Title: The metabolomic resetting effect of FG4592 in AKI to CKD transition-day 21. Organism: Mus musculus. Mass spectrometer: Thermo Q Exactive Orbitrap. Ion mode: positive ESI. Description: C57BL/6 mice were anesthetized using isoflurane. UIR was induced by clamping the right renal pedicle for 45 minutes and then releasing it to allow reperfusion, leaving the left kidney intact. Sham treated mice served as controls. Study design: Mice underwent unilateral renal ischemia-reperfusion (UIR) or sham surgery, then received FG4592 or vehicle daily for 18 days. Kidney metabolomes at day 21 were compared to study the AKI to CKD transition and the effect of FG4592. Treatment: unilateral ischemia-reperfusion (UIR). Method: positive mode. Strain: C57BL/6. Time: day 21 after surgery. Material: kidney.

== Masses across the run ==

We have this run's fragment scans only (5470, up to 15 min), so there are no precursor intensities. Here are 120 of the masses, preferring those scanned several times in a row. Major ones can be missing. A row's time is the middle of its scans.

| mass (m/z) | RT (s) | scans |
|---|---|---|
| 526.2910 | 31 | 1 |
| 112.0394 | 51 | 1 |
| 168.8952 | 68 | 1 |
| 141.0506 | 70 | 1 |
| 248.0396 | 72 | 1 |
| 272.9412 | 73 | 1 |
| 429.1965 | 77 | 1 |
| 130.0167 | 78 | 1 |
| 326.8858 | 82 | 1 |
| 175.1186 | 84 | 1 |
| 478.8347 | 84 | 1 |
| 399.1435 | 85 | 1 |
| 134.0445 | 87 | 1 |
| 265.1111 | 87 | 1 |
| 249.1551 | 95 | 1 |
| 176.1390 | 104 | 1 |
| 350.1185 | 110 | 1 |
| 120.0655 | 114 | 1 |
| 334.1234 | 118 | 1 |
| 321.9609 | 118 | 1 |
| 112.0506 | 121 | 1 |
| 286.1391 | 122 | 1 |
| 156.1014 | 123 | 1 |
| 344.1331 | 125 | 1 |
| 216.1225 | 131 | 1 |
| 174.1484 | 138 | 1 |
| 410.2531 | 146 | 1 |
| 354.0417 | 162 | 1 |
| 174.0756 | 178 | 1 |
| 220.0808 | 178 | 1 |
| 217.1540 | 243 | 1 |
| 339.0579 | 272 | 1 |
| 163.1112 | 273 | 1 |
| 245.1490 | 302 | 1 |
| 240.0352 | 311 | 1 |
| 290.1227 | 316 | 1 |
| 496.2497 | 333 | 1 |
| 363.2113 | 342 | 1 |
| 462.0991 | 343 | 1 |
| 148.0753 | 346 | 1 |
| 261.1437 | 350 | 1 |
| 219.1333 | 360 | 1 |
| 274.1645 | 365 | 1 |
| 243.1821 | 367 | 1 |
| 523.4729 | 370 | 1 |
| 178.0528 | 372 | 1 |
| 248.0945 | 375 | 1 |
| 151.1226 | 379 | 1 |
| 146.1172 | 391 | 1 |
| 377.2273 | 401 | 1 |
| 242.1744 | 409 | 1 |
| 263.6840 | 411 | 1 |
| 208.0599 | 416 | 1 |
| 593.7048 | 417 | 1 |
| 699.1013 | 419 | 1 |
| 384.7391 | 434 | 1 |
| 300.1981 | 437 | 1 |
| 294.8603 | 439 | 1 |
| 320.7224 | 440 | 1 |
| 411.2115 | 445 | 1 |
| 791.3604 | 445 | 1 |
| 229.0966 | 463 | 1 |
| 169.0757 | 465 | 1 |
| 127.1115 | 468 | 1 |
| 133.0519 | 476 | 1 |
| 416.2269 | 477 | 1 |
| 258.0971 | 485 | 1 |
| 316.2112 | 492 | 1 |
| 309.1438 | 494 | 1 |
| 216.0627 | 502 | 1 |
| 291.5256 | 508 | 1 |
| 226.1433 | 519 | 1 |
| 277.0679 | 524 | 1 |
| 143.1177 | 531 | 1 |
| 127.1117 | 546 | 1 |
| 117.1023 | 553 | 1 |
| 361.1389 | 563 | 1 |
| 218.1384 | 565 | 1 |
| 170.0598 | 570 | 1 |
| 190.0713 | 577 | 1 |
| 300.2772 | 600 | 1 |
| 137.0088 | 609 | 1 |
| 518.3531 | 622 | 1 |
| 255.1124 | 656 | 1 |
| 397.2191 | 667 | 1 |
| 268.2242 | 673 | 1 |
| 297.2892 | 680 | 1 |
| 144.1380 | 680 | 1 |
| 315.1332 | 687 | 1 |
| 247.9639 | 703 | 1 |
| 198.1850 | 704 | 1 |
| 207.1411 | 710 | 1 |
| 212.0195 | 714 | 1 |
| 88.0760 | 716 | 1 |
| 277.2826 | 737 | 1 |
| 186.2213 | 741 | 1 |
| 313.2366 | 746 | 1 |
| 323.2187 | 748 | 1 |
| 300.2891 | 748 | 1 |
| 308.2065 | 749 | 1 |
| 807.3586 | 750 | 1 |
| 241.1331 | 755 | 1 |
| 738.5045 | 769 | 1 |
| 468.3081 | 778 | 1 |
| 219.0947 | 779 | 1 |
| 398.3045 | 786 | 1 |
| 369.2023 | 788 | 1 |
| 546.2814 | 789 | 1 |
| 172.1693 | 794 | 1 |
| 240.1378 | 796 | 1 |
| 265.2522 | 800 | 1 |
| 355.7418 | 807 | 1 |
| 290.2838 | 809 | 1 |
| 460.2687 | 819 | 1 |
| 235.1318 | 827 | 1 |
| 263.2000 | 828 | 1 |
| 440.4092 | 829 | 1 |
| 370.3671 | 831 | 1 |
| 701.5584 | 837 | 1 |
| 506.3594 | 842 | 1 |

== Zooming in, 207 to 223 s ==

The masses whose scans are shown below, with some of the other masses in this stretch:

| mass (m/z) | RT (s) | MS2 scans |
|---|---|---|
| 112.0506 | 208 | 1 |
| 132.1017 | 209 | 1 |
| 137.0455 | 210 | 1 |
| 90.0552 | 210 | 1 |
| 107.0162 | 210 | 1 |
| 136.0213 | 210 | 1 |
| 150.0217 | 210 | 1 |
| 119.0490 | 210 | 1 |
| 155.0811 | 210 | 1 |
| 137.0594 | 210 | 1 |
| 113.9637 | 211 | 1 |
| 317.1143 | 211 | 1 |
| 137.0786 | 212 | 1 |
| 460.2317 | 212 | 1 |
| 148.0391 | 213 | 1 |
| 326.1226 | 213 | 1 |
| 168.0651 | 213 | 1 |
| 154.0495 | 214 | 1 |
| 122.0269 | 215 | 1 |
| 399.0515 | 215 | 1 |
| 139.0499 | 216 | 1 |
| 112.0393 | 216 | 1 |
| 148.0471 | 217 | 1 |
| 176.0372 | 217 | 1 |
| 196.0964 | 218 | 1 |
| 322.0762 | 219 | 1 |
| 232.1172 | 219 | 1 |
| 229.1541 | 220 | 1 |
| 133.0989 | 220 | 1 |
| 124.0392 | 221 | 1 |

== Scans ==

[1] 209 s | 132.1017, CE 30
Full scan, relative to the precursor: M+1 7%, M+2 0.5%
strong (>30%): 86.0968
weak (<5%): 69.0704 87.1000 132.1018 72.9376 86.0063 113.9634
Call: [M+H]+ of C6H13NO2; a weak lead is Leucine, CC(C)CC(N)C(=O)O or something close to it. Confidence 0.54.
Possible structures for C6H13NO2 [M+H]+ (probability): Leucine, CC(C)CC(N)C(=O)O (27%) | Isoleucine, CCC(C)C(N)C(=O)O (9%) | not listed (64%)
Peak formulas, by exact mass: 69.0704 C5H9+ loss of CH5NO2 | 86.0968 C5H12N+ loss of CH2O2 | 132.1018 C6H14NO2+ precursor

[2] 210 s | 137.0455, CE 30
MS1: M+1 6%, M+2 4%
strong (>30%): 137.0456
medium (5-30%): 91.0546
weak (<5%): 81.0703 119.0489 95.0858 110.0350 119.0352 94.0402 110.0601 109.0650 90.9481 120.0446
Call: Likely formula C5H4N4O ([M+H]+, ion C5H5N4O+).

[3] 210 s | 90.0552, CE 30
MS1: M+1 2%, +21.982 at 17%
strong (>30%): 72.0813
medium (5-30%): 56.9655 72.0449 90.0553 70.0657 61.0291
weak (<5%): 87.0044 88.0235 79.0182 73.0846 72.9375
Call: Ion formula C3H8NO2+; adduct and structure open. Much of the strong signal is not assigned to this ion.

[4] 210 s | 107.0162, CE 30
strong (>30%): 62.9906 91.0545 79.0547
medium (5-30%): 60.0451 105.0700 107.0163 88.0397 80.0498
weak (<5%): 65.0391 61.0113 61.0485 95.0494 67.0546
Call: No annotation. The spectrum may be mixed.

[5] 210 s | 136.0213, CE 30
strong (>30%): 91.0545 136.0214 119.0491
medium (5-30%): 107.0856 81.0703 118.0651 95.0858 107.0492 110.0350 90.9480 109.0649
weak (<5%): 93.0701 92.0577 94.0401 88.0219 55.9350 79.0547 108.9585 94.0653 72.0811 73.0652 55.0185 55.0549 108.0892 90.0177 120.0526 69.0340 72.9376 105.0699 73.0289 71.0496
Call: Tentative composition C7H6NS+. This spectrum alone may not be enough to confirm it. The spectrum may be mixed.

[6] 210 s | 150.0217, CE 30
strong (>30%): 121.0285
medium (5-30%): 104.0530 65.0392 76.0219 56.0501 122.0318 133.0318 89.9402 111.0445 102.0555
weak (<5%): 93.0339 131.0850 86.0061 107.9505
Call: Low-mass fragments fit 102.0555 C4H8NO2+, 56.0501 C3H6N+. The spectrum may be mixed.

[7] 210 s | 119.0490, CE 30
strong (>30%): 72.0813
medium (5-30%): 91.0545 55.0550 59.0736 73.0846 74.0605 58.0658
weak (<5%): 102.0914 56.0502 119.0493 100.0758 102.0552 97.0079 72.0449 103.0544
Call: Tentative composition C8H7O+. The spectrum may be mixed.

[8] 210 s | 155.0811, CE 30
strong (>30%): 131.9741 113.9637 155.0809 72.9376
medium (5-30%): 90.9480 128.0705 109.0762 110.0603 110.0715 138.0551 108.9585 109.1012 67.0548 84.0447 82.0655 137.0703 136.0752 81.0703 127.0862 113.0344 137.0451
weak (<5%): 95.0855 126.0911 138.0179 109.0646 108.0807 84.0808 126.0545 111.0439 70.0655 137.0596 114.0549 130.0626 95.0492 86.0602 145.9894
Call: Tentative composition C7H11N2O2+. This ion alone may not settle the call. Much of the strong signal is not assigned to this ion. The spectrum may be mixed.

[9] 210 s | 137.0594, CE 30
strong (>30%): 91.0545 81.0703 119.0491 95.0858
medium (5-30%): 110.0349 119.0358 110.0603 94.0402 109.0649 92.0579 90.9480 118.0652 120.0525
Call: Likely formula C8H8O2 ([M+H]+, ion C8H9O2+). A better scan would help confirm this. Confidence 0.74. The spectrum may be mixed.
Possible structures for C8H8O2 [M+H]+ (probability): Phenylacetic acid, O=C(O)Cc1ccccc1 (32%) | not listed (68%)
Peak formulas, by exact mass: 81.0703 C6H9+ loss of C2O2 | 91.0545 C7H7+ loss of CH2O2 | 109.0649 C7H9O+ loss of CO | 119.0491 C8H7O+ loss of H2O

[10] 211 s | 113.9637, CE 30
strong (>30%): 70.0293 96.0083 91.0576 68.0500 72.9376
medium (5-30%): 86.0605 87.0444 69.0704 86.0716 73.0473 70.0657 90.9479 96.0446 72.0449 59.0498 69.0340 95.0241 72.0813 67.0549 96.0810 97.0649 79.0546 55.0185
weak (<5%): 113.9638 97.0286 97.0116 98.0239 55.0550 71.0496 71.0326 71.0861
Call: Unassigned. The spectrum may be mixed.

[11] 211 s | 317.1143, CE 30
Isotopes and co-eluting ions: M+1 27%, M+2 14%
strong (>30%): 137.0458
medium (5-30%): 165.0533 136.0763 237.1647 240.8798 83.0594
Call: Ion formula C16H22KO4+; adduct and structure open. This ion alone may not settle the call. Much of the strong signal is not assigned to this ion.

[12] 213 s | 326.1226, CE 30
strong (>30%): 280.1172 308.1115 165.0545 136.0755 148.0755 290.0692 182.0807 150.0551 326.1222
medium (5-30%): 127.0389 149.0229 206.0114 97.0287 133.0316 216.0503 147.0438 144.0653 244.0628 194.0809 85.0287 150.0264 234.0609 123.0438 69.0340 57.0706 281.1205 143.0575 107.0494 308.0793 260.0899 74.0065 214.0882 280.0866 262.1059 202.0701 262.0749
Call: Ion formula C15H20NO7+; adduct and structure open. Confidence 0.90.
Possible structures for C15H21NO8 [M+H-H2O]+ (probability): N-Fructosyl tyrosine, O=C(O)C(Cc1ccc(O)cc1)NCC1(O)OC(CO)C(O)C1O (13%) | O=C(O)C(Cc1ccc(O)cc1)NCC(=O)C(O)C(O)C(O)CO (6%) | N-(1-deoxy-fructopyranos-1-yl)-tyrosine betaine, O=C(O)C(Cc1ccc(O)cc1)NCC1(O)OCC(O)C(O)C1O (5%) | not listed (76%)
Peak formulas, by exact mass: 57.0706 C4H9+ | 69.0340 C4H5O+ | 85.0287 C4H5O2+ | 97.0287 C5H5O2+ | 107.0494 C7H7O+ | 123.0438 C7H7O2+ | 127.0389 C6H7O3+ | 136.0755 C8H10NO+ | 144.0653 C6H10NO3+ | 147.0438 C9H7O2+ | 148.0755 C9H10NO+ | 149.0229 C8H5O3+ | 150.0551 C8H8NO2+ | 165.0545 C9H9O3+ | 182.0807 C9H12NO3+ | 194.0809 C10H12NO3+ | 216.0503 C8H10NO6+ | 234.0609 C8H12NO7+ loss of C7H8 | 260.0899 C11H16O7+• | 280.1172 C14H18NO5+ loss of CH2O2 | 326.1222 C15H20NO7+ precursor

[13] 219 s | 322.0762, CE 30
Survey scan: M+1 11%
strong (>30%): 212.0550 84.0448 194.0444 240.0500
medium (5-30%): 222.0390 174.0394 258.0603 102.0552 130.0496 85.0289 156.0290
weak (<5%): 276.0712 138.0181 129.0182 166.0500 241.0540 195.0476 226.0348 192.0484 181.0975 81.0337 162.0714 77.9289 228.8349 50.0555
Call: Likely formula C11H15NO10 ([M+H]+, ion C11H16NO10+). Confidence 0.99.
Peak formulas, by exact mass: 84.0448 C4H6NO+ | 85.0289 C4H5O2+ | 102.0552 C4H8NO2+ | 130.0496 C5H8NO3+ | 156.0290 C6H6NO4+ | 174.0394 C6H8NO5+ | 194.0444 C9H8NO4+ | 212.0550 C9H10NO5+ | 222.0390 C10H8NO5+ | 240.0500 C10H10NO6+ | 258.0603 C10H12NO7+ loss of CH2O2 + H2O

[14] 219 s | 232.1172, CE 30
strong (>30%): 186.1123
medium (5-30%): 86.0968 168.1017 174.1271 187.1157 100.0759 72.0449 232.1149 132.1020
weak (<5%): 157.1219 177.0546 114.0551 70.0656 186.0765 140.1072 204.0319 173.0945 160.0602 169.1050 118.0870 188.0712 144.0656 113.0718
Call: Likely formula C10H17NO5 ([M+H]+, ion C10H18NO5+). Confidence 0.85.
Peak formulas, by exact mass: 72.0449 C3H6NO+ | 86.0968 C5H12N+ | 100.0759 C5H10NO+ | 132.1020 C6H14NO2+ | 157.1219 C9H17O2+ loss of CHNO3 | 168.1017 C9H14NO2+ loss of CH2O2 + H2O | 186.1123 C9H16NO3+ loss of CH2O2

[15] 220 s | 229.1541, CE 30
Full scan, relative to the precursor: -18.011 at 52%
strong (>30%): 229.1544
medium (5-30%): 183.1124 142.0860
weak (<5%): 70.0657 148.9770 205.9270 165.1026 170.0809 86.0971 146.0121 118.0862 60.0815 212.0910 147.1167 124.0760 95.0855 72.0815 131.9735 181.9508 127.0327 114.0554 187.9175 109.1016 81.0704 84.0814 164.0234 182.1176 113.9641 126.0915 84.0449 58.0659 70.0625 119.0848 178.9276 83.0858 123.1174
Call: Ion formula C11H21N2O3+; adduct and structure open. This ion alone may not settle the call. Confidence 0.94.
Peak formulas, by exact mass: 58.0659 C3H8N+ | 60.0815 C3H10N+ | 70.0657 C4H8N+ | 72.0815 C4H10N+ | 81.0704 C6H9+ | 83.0858 C6H11+ | 84.0449 C4H6NO+ | 84.0814 C5H10N+ | 86.0971 C5H12N+ | 95.0855 C7H11+ | 109.1016 C8H13+ | 114.0554 C5H8NO2+ | 118.0862 C5H12NO2+ | 119.0848 C9H11+ | 123.1174 C9H15+ | 124.0760 C7H10NO+ | 126.0915 C7H12NO+ | 142.0860 C7H12NO2+ loss of C4H9NO | 165.1026 C9H13N2O+ | 170.0809 C8H12NO3+ loss of C3H9N | 182.1176 C10H16NO2+ loss of CH5NO | 183.1124 C9H15N2O2+ loss of C2H6O | 229.1544 C11H21N2O3+ precursor

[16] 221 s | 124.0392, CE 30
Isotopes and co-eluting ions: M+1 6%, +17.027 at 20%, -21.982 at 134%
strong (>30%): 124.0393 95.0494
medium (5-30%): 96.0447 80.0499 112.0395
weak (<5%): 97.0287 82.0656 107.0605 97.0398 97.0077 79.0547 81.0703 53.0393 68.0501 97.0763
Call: Ion formula C6H6NO2+; adduct and structure open. Confidence 1.00.
Peak formulas, by exact mass: 53.0393 C4H5+ loss of C2HNO2 | 68.0501 C4H6N+ loss of C2O2 | 80.0499 C5H6N+ loss of CO2 | 96.0447 C5H6NO+ loss of CO | 97.0287 C5H5O2+ loss of HCN | 124.0393 C6H6NO2+ precursor

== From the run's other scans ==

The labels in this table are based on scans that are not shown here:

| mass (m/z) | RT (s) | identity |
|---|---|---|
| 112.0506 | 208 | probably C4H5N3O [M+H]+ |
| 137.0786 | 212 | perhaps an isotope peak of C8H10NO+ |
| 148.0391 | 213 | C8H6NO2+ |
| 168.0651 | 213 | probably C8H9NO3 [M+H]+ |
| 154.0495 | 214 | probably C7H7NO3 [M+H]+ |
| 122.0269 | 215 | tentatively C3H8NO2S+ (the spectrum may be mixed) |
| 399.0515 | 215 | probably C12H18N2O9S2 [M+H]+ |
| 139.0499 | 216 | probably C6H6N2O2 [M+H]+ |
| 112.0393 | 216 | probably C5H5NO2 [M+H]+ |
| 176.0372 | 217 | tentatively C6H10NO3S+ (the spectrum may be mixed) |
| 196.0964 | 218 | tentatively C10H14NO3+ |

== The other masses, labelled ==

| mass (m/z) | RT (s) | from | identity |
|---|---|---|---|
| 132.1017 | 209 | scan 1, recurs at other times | tentatively Leucine or an isomer, C6H13NO2 [M+H]+ (perhaps background, or a peak's tail) |
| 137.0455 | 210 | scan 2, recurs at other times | probably C5H4N4O [M+H]+ (perhaps background, or a peak's tail) |
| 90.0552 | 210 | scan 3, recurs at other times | probably C3H8NO2+ (the spectrum may be mixed) (perhaps background, or a peak's tail) |
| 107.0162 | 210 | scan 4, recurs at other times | unlabelled (perhaps background, or a peak's tail) |
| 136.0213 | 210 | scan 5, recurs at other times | tentatively C7H6NS+ (the spectrum may be mixed) (perhaps background, or a peak's tail) |
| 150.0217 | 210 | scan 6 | unlabelled |
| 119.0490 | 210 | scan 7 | tentatively C8H7O+ (the spectrum may be mixed) |
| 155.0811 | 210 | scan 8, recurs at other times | tentatively C7H11N2O2+ (the spectrum may be mixed) (perhaps background, or a peak's tail) |
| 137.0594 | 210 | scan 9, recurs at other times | probably C8H8O2 [M+H]+ (the spectrum may be mixed) (perhaps background, or a peak's tail) |
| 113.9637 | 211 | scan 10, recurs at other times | unlabelled (perhaps background, or a peak's tail) |
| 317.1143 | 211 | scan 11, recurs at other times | probably C16H22KO4+ (the spectrum may be mixed) (perhaps background, or a peak's tail) |
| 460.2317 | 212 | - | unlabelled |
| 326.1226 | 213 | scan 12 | C15H20NO7+ |
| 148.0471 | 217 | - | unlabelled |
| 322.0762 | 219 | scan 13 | probably C11H15NO10 [M+H]+ |
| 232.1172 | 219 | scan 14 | probably C10H17NO5 [M+H]+ |
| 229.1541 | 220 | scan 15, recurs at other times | probably C11H21N2O3+ (perhaps background, or a peak's tail) |
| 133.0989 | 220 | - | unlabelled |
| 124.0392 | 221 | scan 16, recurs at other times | C6H6NO2+ (perhaps background, or a peak's tail) |